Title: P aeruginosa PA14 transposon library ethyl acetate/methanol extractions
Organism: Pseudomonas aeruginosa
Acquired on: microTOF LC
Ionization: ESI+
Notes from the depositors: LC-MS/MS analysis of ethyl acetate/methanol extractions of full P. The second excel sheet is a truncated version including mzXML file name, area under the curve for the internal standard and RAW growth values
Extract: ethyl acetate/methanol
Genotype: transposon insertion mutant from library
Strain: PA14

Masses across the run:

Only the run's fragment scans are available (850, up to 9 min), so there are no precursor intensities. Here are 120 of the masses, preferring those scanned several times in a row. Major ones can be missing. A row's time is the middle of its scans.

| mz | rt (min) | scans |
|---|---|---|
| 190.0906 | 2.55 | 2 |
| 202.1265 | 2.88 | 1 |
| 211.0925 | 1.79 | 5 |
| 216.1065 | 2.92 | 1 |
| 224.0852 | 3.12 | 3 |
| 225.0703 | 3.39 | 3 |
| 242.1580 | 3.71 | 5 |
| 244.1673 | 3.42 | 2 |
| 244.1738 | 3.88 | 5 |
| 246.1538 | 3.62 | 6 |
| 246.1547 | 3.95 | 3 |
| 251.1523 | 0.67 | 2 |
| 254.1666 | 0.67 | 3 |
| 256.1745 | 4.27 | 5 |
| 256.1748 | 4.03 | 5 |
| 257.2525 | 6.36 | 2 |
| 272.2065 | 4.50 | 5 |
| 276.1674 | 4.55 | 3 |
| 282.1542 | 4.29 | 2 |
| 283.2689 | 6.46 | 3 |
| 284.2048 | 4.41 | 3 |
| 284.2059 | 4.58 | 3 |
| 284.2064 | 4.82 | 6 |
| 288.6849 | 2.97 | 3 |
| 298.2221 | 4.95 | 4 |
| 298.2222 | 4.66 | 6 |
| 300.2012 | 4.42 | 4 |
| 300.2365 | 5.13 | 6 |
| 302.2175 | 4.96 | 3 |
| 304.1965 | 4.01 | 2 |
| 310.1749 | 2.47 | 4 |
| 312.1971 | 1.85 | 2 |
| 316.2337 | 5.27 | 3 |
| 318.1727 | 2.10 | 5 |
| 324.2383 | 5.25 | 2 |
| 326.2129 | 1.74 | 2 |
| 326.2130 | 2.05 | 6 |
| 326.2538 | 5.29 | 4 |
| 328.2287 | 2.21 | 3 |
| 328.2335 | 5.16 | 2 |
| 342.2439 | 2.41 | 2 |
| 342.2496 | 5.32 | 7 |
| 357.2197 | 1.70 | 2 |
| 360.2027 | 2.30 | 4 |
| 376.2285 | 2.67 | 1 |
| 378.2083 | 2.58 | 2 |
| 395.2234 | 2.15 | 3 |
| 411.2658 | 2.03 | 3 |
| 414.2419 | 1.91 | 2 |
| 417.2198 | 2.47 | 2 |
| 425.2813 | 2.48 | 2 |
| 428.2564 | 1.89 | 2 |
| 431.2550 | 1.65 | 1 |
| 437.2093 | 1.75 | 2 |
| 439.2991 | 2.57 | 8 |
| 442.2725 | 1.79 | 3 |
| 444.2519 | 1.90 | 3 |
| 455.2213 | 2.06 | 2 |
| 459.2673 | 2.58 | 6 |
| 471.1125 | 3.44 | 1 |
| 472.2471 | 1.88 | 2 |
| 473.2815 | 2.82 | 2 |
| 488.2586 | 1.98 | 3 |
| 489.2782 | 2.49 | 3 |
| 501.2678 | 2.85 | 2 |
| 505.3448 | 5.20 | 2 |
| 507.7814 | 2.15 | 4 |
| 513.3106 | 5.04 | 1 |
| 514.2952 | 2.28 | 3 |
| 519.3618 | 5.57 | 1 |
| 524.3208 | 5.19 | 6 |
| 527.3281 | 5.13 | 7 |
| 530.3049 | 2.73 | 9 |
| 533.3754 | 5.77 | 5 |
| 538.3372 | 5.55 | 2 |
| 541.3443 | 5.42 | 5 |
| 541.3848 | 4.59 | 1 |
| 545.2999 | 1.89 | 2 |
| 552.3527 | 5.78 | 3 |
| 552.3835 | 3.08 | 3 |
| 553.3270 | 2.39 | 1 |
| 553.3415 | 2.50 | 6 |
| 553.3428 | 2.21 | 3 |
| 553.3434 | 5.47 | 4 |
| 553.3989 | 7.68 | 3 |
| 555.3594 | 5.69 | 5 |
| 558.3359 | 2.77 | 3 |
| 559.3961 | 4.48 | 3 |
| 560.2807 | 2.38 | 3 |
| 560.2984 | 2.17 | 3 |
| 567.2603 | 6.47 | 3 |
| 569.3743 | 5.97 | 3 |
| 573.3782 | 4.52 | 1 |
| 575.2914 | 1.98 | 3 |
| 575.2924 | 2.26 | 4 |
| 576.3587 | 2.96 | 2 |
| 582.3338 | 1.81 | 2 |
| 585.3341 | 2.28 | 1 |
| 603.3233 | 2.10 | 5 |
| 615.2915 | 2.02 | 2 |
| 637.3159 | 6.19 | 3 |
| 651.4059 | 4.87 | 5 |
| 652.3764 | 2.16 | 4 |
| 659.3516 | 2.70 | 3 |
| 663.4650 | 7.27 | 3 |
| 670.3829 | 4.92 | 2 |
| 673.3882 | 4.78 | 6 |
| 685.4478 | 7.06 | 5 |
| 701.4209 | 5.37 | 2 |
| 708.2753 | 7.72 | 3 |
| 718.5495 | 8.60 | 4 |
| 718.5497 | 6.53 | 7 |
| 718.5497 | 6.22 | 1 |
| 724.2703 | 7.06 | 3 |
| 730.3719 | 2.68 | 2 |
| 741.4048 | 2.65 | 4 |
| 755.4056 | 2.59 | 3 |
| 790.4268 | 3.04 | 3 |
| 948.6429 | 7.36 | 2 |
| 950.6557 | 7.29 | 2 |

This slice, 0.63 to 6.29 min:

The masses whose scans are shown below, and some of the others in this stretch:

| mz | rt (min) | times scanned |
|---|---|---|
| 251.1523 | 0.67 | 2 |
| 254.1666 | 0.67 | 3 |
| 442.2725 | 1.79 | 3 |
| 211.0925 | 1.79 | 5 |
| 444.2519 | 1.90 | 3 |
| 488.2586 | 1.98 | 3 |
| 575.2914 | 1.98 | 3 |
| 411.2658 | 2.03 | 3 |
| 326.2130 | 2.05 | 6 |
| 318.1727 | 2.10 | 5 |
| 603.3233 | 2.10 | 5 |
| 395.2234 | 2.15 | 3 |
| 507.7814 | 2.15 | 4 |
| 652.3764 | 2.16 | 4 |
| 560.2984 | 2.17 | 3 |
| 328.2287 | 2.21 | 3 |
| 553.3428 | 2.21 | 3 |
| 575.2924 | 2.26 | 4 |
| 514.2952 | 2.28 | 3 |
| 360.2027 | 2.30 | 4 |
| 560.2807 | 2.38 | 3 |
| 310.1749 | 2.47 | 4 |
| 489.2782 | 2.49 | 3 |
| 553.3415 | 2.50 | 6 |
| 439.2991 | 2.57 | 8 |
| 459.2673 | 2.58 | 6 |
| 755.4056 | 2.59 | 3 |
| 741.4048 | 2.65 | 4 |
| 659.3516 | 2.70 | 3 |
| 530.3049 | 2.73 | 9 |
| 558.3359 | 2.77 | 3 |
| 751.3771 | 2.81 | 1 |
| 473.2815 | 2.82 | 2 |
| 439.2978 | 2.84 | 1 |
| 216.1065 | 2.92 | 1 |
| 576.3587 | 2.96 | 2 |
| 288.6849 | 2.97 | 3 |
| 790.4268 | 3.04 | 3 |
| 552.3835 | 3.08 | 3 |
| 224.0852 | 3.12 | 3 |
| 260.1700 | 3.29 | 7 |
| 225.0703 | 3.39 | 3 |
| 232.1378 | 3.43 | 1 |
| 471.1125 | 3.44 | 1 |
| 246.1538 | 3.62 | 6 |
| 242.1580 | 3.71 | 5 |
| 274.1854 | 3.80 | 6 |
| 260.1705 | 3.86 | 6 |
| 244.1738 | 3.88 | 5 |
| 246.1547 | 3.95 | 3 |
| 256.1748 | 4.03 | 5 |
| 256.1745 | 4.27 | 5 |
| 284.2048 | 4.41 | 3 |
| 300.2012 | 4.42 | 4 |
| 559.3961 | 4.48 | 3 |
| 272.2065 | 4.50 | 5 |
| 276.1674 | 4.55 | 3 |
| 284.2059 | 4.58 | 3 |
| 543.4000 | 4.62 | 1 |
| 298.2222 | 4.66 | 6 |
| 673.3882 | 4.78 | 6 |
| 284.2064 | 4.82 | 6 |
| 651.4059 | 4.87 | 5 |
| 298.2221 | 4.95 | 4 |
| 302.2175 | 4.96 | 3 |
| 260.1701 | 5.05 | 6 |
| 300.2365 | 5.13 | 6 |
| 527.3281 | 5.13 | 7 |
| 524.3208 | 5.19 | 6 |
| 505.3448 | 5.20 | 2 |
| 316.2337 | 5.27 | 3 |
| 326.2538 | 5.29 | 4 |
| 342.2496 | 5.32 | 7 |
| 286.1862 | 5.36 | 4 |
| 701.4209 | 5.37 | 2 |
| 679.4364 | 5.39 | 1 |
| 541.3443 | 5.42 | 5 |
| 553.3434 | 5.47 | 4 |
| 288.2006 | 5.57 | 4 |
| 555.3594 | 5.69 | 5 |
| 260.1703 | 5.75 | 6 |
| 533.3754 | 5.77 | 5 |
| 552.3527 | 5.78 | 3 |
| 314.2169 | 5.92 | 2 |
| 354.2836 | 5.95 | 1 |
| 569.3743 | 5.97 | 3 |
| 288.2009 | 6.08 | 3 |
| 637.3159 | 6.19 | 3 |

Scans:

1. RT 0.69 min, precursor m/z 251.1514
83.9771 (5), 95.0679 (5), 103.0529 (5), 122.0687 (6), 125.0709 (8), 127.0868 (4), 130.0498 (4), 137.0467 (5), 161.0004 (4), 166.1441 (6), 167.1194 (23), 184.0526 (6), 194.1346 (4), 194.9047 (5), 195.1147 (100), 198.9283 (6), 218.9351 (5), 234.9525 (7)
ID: Likely formula C12H18N4O2 ([M+H]+, ion C12H19N4O2+). (p = 0.75). Class: Carboxylic acids and derivatives. This scan alone may not settle the call.
Chance of each structure for C12H18N4O2 [M+H]+: Cyclo(histidyl-leucyl), CC(C)CC1NC(=O)C(Cc2cnc[nH]2)NC1=O: 30% | something else: 70%
Fragment ions: 103.0529 C8H7+ | 125.0709 C6H9N2O+ | 127.0868 C6H11N2O+ | 137.0467 C5H5N4O+ | 167.1194 C9H15N2O+ | 195.1147 C10H15N2O2+

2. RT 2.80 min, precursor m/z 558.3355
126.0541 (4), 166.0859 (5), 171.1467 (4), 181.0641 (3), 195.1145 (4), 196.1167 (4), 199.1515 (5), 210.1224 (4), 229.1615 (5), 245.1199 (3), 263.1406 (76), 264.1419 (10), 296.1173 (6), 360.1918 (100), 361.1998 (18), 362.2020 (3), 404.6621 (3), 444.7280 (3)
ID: [M+H]+ of C29H43N5O6; probably CC(C)C(N)C(=O)NC(C(=O)N1CCCC1C(=O)N1CCCC1C(=O)NC(Cc1ccccc1)C(=O)O)C(C)C or a near isomer. (p = 0.75).
Fragment ions: 126.0541 C6H8NO2+ | 166.0859 C9H12NO2+ | 361.1998 C21H29O5+

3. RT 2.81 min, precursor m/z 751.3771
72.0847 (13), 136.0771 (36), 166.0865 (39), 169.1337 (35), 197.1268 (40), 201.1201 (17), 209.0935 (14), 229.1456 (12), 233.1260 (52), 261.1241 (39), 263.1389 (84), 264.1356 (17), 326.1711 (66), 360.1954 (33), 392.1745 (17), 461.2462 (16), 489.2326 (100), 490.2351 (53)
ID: [M+H]+ of C38H50N6O10; probably CC(C)C(NC(=O)C1CCCN1C(=O)C(N)Cc1ccc(O)cc1)C(=O)NC(CCC(=O)O)C(=O)N1CCCC1C(=O)NC(Cc1ccccc1)C(=O)O or a near isomer. (p = 0.71).
Fragment ions: 136.0771 C8H10NO+ | 166.0865 C9H12NO2+ | 169.1337 C9H17N2O+ | 209.0935 C10H13N2O3+ | 261.1241 C14H17N2O3+ | 263.1389 C14H19N2O3+

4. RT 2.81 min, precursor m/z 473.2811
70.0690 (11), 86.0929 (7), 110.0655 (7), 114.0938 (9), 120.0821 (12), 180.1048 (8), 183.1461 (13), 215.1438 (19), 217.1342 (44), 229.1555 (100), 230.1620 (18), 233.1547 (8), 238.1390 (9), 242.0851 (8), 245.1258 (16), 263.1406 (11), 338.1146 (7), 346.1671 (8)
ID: Likely formula C25H36N4O5 ([M+H]+, ion C25H37N4O5+). This scan alone may not settle the call. (p = 0.84).
Chance of each structure for C25H36N4O5 [M+H]+: CCC(C)C(NC(=O)C1CCCN1C(=O)C(Cc1ccccc1)NC(=O)C1CCCN1)C(=O)O (in silico): 15% | CC(C)CC(NC(=O)C1CCCN1C(=O)C(Cc1ccccc1)NC(=O)C1CCCN1)C(=O)O (in silico): 3% | something else: 82%
Fragment ions: 120.0821 C8H10N+ | 215.1438 C15H19O+ | 217.1342 C13H17N2O+ | 229.1555 C11H21N2O3+ | 233.1547 C15H21O2+ | 238.1390 C8H20N3O5+ | 346.1671 C19H24NO5+

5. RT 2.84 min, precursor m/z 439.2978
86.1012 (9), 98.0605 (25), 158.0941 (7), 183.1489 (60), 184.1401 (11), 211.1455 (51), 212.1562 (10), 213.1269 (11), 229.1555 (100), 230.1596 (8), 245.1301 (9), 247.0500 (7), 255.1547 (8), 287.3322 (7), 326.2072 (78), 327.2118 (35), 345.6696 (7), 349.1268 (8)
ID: Best ion formula, uncertain: C22H39N4O5+. This scan alone may not settle the call. (p = 0.69).
Fragment ions: 98.0605 C5H8NO+ | 183.1489 C10H19N2O+ | 211.1455 C11H19N2O2+ | 213.1269 C15H17O+ | 229.1555 C11H21N2O3+ | 326.2072 C16H28N3O4+

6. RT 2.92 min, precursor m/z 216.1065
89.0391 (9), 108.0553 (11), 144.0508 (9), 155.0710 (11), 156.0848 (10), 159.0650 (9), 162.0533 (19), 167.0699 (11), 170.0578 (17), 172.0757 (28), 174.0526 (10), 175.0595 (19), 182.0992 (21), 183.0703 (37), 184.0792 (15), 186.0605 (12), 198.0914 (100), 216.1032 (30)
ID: Reads as calcium adduct ion (CaC12H18N+). (p = 0.58)

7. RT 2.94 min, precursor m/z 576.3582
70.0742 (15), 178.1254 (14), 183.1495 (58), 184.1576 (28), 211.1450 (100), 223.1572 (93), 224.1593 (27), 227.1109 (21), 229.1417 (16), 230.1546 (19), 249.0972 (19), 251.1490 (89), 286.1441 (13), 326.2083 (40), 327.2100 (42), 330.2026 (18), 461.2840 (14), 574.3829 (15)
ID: Best ion formula, uncertain: C28H46N7O6+. This scan alone may not settle the call. (p = 0.62).
Chance of each structure for C28H45N7O6 [M+H]+: CC(C)CC(NC(=O)C1CCCN1C(=O)C(CC(C)C)NC(=O)C(N)Cc1cnc[nH]1)C(=O)N1CCCC1C(=O)O: 9% | CC(C)CC(N)C(=O)NC(Cc1cnc[nH]1)C(=O)N1CCCC1C(=O)NC(CC(C)C)C(=O)N1CCCC1C(=O)O (in silico): 4% | CCC(C)C(NC(=O)C1CCCN1C(=O)C(NC(=O)C(N)Cc1cnc[nH]1)C(C)CC)C(=O)N1CCCC1C(=O)O (in silico): 3% | something else: 84%
Fragment ions: 183.1495 C10H19N2O+ | 211.1450 C11H19N2O2+ | 230.1546 C15H20NO+ | 249.0972 C11H13N4O3+ | 461.2840 C23H37N6O4+

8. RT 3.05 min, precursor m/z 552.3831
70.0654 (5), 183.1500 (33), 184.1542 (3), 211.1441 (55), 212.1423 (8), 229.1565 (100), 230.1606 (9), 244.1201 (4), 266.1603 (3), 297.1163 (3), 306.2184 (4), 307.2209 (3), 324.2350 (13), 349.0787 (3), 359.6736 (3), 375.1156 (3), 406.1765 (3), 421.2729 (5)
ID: Likely formula C28H49N5O6 ([M+H]+, ion C28H50N5O6+). (p = 0.78).
Chance of each structure for C28H49N5O6 [M+H]+: CC(C)CC(N)C(=O)N1CCCC1C(=O)NC(CC(C)C)C(=O)N1CCCC1C(=O)NC(CC(C)C)C(=O)O: 15% | CCC(C)C(N)C(=O)N1CCCC1C(=O)NC(C(=O)N1CCCC1C(=O)NC(C(=O)O)C(C)CC)C(C)CC (in silico): 3% | something else: 82%
Fragment ions: 70.0654 C4H8N+ | 183.1500 C10H19N2O+ | 211.1441 C11H19N2O2+ | 212.1423 C15H18N+ | 324.2350 C15H34NO6+

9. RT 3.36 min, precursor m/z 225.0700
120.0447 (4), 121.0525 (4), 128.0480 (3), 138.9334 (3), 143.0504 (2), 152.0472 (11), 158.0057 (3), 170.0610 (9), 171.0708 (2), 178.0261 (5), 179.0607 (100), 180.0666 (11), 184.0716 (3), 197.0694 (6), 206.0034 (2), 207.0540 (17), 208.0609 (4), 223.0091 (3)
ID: C13H8N2O2, seen as [M+H]+; assigned to phenazine-1-carboxylic acid, O=C(O)c1cccc2nc3ccccc3nc12. (p = 0.97).
Chance of each structure for C13H8N2O2 [M+H]+: phenazine-1-carboxylic acid, O=C(O)c1cccc2nc3ccccc3nc12: 97% | something else: 3%
Fragment ions: 120.0447 C7H6NO+ | 170.0610 C11H8NO+ | 179.0607 C12H7N2+ | 197.0694 C12H9N2O+ | 207.0540 C13H7N2O+

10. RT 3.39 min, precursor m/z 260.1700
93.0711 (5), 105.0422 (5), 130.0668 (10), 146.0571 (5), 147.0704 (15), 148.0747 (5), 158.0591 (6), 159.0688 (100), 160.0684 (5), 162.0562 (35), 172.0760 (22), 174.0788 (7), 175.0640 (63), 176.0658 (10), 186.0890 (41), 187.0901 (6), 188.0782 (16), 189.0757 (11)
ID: Reads as calcium adduct ion (CaC15H26N+). (p = 0.82)

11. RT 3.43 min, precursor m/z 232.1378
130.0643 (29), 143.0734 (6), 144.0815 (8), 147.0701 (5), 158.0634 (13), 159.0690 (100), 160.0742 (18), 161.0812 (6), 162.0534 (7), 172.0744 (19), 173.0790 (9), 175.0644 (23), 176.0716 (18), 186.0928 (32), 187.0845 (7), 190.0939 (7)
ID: Reads as calcium adduct ion (CaC13H22N+). This scan alone may not settle the call. (p = 0.64)

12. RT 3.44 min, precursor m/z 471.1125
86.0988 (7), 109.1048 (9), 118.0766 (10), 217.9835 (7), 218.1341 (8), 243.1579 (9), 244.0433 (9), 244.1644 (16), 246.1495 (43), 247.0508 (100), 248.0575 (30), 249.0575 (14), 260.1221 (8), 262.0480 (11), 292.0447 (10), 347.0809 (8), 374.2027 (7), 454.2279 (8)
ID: Elutes with scan 9, and together they fit one molecule, C13H8N2O2, as [M+H]+ there and [2M+Na]+ here. That would make the ion C26H16N4NaO4+.

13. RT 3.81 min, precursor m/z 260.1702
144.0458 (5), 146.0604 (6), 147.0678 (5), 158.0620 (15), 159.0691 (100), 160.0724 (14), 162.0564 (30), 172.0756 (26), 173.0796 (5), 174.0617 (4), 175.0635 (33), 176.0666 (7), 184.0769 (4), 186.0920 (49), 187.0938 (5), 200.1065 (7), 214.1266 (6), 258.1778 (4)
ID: Reads as calcium adduct ion (CaC15H26N+). (p = 0.70)

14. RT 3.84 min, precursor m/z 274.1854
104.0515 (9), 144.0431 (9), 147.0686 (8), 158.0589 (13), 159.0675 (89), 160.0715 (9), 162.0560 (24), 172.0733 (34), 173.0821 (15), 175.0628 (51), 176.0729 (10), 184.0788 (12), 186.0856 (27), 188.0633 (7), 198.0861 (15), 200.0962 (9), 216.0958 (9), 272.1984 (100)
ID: Reads as calcium adduct ion (CaC16H28N+). (p = 0.73)

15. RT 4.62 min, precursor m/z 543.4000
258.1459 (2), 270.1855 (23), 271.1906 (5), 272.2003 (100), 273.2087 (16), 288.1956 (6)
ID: Best ion formula, uncertain: C36H51N2O2+. (p = 0.82).
Fragment ions: 270.1855 C18H24NO+ | 272.2003 C18H26NO+ | 288.1956 C18H26NO2+

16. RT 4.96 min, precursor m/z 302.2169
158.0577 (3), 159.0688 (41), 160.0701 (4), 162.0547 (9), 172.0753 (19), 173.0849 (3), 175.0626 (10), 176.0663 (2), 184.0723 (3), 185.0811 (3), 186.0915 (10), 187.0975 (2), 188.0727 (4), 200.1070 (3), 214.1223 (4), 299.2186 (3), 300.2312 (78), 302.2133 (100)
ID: Best ion formula, uncertain: C19H28NO2+. (p = 0.70).
Fragment ions: 162.0547 C9H8NO2+ | 172.0753 C11H10NO+ | 186.0915 C12H12NO+ | 188.0727 C11H10NO2+ | 214.1223 C14H16NO+ | 302.2133 C19H28NO2+ precursor

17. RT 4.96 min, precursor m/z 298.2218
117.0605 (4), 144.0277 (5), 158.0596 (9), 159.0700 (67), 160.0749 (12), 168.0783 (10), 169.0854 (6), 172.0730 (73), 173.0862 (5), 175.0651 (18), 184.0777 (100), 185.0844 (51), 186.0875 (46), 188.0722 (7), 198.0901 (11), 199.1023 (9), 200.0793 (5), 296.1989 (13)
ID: Likely formula C20H27NO ([M+H]+, ion C20H28NO+).

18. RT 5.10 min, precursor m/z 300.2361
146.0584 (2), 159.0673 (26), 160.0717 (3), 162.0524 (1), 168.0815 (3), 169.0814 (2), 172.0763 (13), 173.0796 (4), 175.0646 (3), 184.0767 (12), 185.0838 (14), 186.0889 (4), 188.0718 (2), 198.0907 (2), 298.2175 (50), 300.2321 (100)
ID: Best ion formula, uncertain: C20H30NO+. This scan alone may not settle the call.

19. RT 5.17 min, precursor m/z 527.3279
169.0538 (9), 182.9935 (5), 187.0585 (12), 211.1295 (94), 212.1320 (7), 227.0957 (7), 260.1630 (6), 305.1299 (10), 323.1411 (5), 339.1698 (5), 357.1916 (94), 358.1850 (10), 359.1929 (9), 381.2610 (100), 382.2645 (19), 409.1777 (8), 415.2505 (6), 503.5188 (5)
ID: [M+Na]+ of C26H48O9; probably Rha-C10-C10, CCCCCCCC(CC(=O)O)OC(=O)CC(CCCCCCC)OC1OC(C)C(O)C(O)C1O or a near isomer. (p = 0.77). Class: Fatty Acyls.
Fragment ions: 211.1295 C10H20NaO3+ | 381.2610 C20H38NaO5+

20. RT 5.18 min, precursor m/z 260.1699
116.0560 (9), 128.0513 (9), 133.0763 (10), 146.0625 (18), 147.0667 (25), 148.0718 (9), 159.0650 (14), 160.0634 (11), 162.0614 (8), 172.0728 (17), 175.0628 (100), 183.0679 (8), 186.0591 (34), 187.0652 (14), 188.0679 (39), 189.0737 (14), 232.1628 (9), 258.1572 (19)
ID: Reads as calcium adduct ion (CaC15H26N+). This scan alone may not settle the call. (p = 0.72)

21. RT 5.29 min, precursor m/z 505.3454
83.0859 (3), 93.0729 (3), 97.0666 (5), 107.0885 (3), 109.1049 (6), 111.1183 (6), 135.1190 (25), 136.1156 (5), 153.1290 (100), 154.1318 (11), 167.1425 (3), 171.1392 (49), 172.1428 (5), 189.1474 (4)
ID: Elutes with scan 19, and the two masses fit one molecule, C26H48O9, as [M+Na]+ there and [M+H]+ here. [M+H]+ of C26H48O9; probably Rha-C10-C10, CCCCCCCC(CC(=O)O)OC(=O)CC(CCCCCCC)OC1OC(C)C(O)C(O)C1O or a near isomer. (p = 0.80).
Fragment ions: 97.0666 C6H9O+ | 111.1183 C8H15+ | 153.1290 C10H17O+ | 171.1392 C10H19O2+

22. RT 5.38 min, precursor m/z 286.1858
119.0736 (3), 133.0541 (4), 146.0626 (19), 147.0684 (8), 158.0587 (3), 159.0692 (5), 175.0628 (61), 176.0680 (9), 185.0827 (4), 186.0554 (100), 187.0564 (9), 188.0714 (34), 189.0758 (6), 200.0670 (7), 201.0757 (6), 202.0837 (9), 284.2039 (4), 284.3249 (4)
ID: Reads as calcium adduct ion (CaC15H29NNa+). (p = 0.79)

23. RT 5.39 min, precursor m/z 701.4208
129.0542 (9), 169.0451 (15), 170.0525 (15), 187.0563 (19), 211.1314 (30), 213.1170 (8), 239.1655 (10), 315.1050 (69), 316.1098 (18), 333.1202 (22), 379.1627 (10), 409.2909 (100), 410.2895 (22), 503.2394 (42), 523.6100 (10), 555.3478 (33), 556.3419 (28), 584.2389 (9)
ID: Likely formula C34H62O13 ([M+Na]+, ion C34H62NaO13+). (p = 0.91). Class: Fatty Acyls.
Fragment ions: 129.0542 C6H9O3+ | 169.0451 C6H10NaO4+ | 239.1655 C14H23O3+ | 333.1202 C14H21O9+ | 555.3478 C28H52NaO9+

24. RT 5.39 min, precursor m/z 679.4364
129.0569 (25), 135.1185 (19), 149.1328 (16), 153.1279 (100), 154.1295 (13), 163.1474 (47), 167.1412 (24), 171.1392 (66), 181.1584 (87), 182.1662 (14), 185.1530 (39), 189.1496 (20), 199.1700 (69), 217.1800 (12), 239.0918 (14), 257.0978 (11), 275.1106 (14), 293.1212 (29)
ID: Comes out with scan 23, and the two masses fit one molecule, C34H62O13, as [M+Na]+ there and [M+H]+ here. [M+H]+ of C34H62O13; a weak lead is CCCCCCCCCC(CC(=O)O)OC(=O)CC(CCCCCCC)OC1OC(C)C(O)C(O)C1OC1OC(C)C(O)C(O)C1O or something close to it. (p = 0.52). Class: Fatty Acyls.
Chance of each structure for C34H62O13 [M+H]+: CCCCCCCCCC(CC(=O)O)OC(=O)CC(CCCCCCC)OC1OC(C)C(O)C(O)C1OC1OC(C)C(O)C(O)C1O: 16% | CCCCCCCCCC(CC(=O)OC(CCCCCCC)CC(=O)O)OC1OC(C)C(O)C(O)C1OC1OC(C)C(O)C(O)C1O: 14% | CCCCCCCCCC(CC(=O)O)OC(=O)CC(CCCCCCC)OC1OC(C)C(O)C(OC2OC(C)C(O)C(O)C2O)C1O: 4% | something else: 66%
Fragment ions: 135.1185 C10H15+ | 149.1328 C11H17+ | 153.1279 C10H17O+ | 163.1474 C12H19+ | 167.1412 C11H19O+ | 171.1392 C10H19O2+ | 181.1584 C12H21O+ | 185.1530 C11H21O2+ | 189.1496 C10H21O3+ | 199.1700 C12H23O2+ | 217.1800 C12H25O3+ | 239.0918 C12H15O5+ | 257.0978 C19H13O+ | 275.1106 C12H19O7+ | 293.1212 C12H21O8+

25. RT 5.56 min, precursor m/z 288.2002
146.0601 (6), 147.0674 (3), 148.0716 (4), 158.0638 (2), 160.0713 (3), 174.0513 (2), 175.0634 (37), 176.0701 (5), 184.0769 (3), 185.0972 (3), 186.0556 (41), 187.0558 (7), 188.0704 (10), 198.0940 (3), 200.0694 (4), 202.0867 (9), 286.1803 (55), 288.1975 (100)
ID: Reads as calcium adduct ion (CaC17H30N+). (p = 0.56)

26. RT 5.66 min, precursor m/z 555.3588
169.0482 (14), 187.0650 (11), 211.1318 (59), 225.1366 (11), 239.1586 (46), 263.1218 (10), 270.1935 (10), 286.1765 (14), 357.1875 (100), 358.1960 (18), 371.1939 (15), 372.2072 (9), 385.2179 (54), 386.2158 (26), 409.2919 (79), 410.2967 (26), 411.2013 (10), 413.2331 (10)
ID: [M+Na]+ of C28H52O9; a weak lead is CCCCCCCCCC(CC(=O)O)OC(=O)CC(CCCCCCC)OC1OC(C)C(O)C(O)C1O or something close to it. (p = 0.51).
Chance of each structure for C28H52O9 [M+Na]+: CCCCCCCCCC(CC(=O)O)OC(=O)CC(CCCCCCC)OC1OC(C)C(O)C(O)C1O: 41% | CCCCCCCCCC(CC(=O)OC(CCCCCCC)CC(=O)O)OC1OC(C)C(O)C(O)C1O: 14% | something else: 45%
Fragment ions: 409.2919 C22H42NaO5+ | 411.2013 C19H32NaO8+

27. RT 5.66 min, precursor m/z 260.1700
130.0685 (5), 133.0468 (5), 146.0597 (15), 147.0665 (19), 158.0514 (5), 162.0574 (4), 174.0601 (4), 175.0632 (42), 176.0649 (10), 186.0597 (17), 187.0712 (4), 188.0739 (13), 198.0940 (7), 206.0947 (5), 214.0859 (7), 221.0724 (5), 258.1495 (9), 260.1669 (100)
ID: Reads as calcium adduct ion (CaC15H26N+). This scan alone may not settle the call. (p = 0.71)

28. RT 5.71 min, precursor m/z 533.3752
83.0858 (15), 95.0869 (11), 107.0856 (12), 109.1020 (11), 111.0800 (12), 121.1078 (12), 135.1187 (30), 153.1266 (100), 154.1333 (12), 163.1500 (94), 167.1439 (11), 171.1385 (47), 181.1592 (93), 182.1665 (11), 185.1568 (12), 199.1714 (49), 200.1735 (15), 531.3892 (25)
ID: Appears at about the same time as scan 26, and together they fit one molecule, C28H52O9, as [M+Na]+ there and [M+H]+ here. Going by this scan only: [M+H]+ of C28H52O9; a weak lead is CCCCCCCCCC(CC(=O)OC(CCCCCCC)CC(=O)O)OC1OC(C)C(O)C(O)C1O or something close to it. (p = 0.52).
Chance of each structure for C28H52O9 [M+H]+: CCCCCCCCCC(CC(=O)OC(CCCCCCC)CC(=O)O)OC1OC(C)C(O)C(O)C1O: 26% | CCCCCCCCCC(CC(=O)O)OC(=O)CC(CCCCCCC)OC1OC(C)C(O)C(O)C1O: 18% | something else: 56%
Fragment ions: 83.0858 C6H11+ | 95.0869 C7H11+ | 107.0856 C8H11+ | 109.1020 C8H13+ | 111.0800 C7H11O+ | 153.1266 C10H17O+ | 163.1500 C12H19+ | 167.1439 C11H19O+ | 171.1385 C10H19O2+ | 181.1592 C12H21O+ | 199.1714 C12H23O2+

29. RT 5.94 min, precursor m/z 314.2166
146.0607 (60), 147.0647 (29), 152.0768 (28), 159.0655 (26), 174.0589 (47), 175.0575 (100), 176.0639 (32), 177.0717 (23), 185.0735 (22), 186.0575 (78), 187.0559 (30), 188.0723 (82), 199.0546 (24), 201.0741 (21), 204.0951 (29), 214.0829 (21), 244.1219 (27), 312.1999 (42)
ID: Reads as metal adduct ion. This scan alone may not settle the call. (p = 0.61)

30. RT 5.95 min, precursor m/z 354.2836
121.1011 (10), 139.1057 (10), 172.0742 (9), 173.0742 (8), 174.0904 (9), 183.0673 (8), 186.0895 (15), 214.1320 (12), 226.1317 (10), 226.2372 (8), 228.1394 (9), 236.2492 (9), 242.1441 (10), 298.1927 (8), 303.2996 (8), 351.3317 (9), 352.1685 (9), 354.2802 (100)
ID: Best ion formula, uncertain: C24H36NO+. This scan alone may not settle the call.

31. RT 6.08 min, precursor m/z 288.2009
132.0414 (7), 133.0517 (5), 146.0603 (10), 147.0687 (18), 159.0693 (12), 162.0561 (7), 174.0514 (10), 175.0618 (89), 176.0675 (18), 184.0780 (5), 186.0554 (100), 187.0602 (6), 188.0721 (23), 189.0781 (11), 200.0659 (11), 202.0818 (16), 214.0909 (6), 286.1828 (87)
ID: Reads as calcium adduct ion (CaC17H30N+). (p = 0.56)

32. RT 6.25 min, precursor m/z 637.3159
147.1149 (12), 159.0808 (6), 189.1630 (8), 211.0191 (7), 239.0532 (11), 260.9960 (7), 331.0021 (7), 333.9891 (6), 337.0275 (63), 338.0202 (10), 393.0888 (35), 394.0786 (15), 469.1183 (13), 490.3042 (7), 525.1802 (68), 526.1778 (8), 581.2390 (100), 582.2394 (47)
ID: Best ion formula, uncertain: C33H51O8P2+. (p = 0.58).
Chance of each structure for C33H50O8P2 [M+H]+: CC(C)(C)c1ccc(OP2(=O)OCC3(CO2)COP(=O)(Oc2ccc(C(C)(C)C)cc2C(C)(C)C)OC3)c(C(C)(C)C)c1: 47% | something else: 53%
Fragment ions: 147.1149 C11H15+ | 159.0808 C11H11O+ | 189.1630 C14H21+ | 393.0888 C15H23O8P2+ | 469.1183 C21H27O8P2+ | 525.1802 C25H35O8P2+ | 581.2390 C29H43O8P2+

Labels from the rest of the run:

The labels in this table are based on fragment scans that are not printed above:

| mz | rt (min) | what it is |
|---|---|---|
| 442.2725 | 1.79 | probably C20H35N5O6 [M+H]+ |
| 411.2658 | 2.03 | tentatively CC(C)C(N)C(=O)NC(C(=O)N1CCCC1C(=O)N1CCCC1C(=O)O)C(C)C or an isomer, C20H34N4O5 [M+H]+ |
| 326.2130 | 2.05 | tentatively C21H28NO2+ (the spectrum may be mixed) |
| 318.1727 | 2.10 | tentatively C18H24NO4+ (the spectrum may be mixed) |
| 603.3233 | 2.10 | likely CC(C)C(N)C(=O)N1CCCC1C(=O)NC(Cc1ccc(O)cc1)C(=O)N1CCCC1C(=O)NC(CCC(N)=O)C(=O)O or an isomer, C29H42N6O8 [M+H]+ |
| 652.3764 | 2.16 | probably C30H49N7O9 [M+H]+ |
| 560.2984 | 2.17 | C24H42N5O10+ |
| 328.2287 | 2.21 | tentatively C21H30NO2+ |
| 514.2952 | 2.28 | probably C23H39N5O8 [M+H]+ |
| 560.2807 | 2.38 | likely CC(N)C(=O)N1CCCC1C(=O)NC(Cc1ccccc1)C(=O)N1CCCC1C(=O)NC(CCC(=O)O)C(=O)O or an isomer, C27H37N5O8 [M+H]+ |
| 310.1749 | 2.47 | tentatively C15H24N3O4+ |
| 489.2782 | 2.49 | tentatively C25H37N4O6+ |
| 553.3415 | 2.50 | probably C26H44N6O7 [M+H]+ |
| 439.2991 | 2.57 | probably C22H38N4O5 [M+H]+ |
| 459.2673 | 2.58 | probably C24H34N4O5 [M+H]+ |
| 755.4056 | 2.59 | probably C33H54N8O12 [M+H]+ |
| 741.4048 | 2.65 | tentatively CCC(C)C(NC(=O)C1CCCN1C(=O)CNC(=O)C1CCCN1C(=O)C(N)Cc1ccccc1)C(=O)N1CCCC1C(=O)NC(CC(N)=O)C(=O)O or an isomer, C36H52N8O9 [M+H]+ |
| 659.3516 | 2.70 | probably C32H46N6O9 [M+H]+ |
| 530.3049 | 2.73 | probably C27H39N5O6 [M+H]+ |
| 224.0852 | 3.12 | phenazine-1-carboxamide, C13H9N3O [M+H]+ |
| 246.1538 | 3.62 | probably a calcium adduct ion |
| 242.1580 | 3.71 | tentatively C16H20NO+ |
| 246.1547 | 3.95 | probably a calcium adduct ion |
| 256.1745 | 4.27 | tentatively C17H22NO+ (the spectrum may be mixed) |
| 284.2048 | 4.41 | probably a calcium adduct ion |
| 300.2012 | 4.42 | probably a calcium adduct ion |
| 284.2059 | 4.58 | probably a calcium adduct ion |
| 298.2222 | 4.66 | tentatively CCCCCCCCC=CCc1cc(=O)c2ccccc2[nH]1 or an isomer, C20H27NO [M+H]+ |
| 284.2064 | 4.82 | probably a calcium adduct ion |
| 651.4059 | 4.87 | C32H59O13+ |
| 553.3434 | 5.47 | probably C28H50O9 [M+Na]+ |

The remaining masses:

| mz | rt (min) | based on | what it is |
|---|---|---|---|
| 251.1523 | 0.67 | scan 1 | probably C12H18N4O2 [M+H]+ |
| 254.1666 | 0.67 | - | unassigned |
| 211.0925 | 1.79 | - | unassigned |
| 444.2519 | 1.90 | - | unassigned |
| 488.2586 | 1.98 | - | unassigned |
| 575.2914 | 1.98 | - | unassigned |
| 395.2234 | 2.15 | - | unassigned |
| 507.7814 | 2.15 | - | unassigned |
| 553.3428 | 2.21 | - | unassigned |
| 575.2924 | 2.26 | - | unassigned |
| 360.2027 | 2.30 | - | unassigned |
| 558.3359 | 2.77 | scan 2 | likely CC(C)C(N)C(=O)NC(C(=O)N1CCCC1C(=O)N1CCCC1C(=O)NC(Cc1ccccc1)C(=O)O)C(C)C or an isomer, C29H43N5O6 [M+H]+ |
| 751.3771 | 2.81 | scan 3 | likely CC(C)C(NC(=O)C1CCCN1C(=O)C(N)Cc1ccc(O)cc1)C(=O)NC(CCC(=O)O)C(=O)N1CCCC1C(=O)NC(Cc1ccccc1)C(=O)O or an isomer, C38H50N6O10 [M+H]+ |
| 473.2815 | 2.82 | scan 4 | probably C25H36N4O5 [M+H]+ |
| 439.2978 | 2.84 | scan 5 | tentatively C22H39N4O5+ |
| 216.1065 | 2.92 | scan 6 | probably a calcium adduct ion |
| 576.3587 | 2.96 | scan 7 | tentatively C28H46N7O6+ |
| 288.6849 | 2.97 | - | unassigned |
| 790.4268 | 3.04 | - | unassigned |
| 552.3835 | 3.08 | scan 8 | probably C28H49N5O6 [M+H]+ |
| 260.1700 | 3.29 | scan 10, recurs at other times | probably a calcium adduct ion (perhaps background, or a peak's tail) |
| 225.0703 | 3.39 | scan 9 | phenazine-1-carboxylic acid, C13H8N2O2 [M+H]+ |
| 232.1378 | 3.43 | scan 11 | probably a calcium adduct ion |
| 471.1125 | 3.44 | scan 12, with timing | probably [2M+Na]+ of the molecule that gives 225.0703 (phenazine-1-carboxylic acid) |
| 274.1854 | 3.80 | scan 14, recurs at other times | probably a calcium adduct ion (perhaps background, or a peak's tail) |
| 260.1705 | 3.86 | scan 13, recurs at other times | probably a calcium adduct ion (perhaps background, or a peak's tail) |
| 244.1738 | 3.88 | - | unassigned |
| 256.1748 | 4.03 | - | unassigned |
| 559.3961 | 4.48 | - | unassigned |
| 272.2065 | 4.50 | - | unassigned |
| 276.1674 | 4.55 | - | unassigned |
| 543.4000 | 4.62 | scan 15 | tentatively C36H51N2O2+ |
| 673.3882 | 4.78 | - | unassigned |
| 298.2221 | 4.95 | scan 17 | probably C20H27NO [M+H]+ |
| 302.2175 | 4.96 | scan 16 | tentatively C19H28NO2+ |
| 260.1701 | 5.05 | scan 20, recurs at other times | probably a calcium adduct ion (perhaps background, or a peak's tail) |
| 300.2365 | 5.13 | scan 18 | tentatively C20H30NO+ |
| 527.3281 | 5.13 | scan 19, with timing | probably [M+Na]+ of the molecule that gives 505.3448 (likely Rha-C10-C10 or an isomer) |
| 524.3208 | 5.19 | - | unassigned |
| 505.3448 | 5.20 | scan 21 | likely Rha-C10-C10 or an isomer, C26H48O9 [M+H]+ |
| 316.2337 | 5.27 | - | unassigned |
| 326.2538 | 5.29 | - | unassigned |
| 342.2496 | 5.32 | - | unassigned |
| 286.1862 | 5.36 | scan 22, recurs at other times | probably a calcium adduct ion (perhaps background, or a peak's tail) |
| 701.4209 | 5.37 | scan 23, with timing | probably [M+Na]+ of the molecule that gives 679.4364 (C34H62O13) |
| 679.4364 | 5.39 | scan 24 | tentatively CCCCCCCCCC(CC(=O)O)OC(=O)CC(CCCCCCC)OC1OC(C)C(O)C(O)C1OC1OC(C)C(O)C(O)C1O or an isomer, C34H62O13 [M+H]+ |
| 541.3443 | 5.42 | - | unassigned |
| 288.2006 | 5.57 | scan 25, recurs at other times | probably a calcium adduct ion (perhaps background, or a peak's tail) |
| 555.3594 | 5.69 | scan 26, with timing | tentatively CCCCCCCCCC(CC(=O)O)OC(=O)CC(CCCCCCC)OC1OC(C)C(O)C(O)C1O or an isomer, C28H52O9 [M+Na]+, though it may just be [M+Na]+ of the molecule that gives 533.3754 (C28H52O9) |
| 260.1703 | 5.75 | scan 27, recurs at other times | probably a calcium adduct ion (perhaps background, or a peak's tail) |
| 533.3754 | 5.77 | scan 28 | tentatively CCCCCCCCCC(CC(=O)OC(CCCCCCC)CC(=O)O)OC1OC(C)C(O)C(O)C1O or an isomer, C28H52O9 [M+H]+ |
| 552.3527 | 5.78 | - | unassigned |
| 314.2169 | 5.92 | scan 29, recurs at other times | probably a metal adduct ion (perhaps background, or a peak's tail) |
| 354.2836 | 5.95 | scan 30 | tentatively C24H36NO+ |
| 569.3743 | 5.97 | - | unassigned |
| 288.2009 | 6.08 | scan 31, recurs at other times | probably a calcium adduct ion (perhaps background, or a peak's tail) |
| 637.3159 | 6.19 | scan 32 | tentatively C33H51O8P2+ |

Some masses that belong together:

- At 3.39 min, 2 masses probably come from one molecule, phenazine-1-carboxylic acid (C13H8N2O2): 225.0703 [M+H]+ and 471.1125 [2M+Na]+.
- At 5.20 min, 2 masses probably come from one molecule, likely Rha-C10-C10 or an isomer (C26H48O9): 505.3448 [M+H]+ and 527.3281 [M+Na]+.
- At 5.39 min, 2 masses probably come from one molecule, tentatively CCCCCCCCCC(CC(=O)O)OC(=O)CC(CCCCCCC)OC1OC(C)C(O)C(O)C1OC1OC(C)C(O)C(O)C1O or an isomer (C34H62O13): 679.4364 [M+H]+ and 701.4209 [M+Na]+.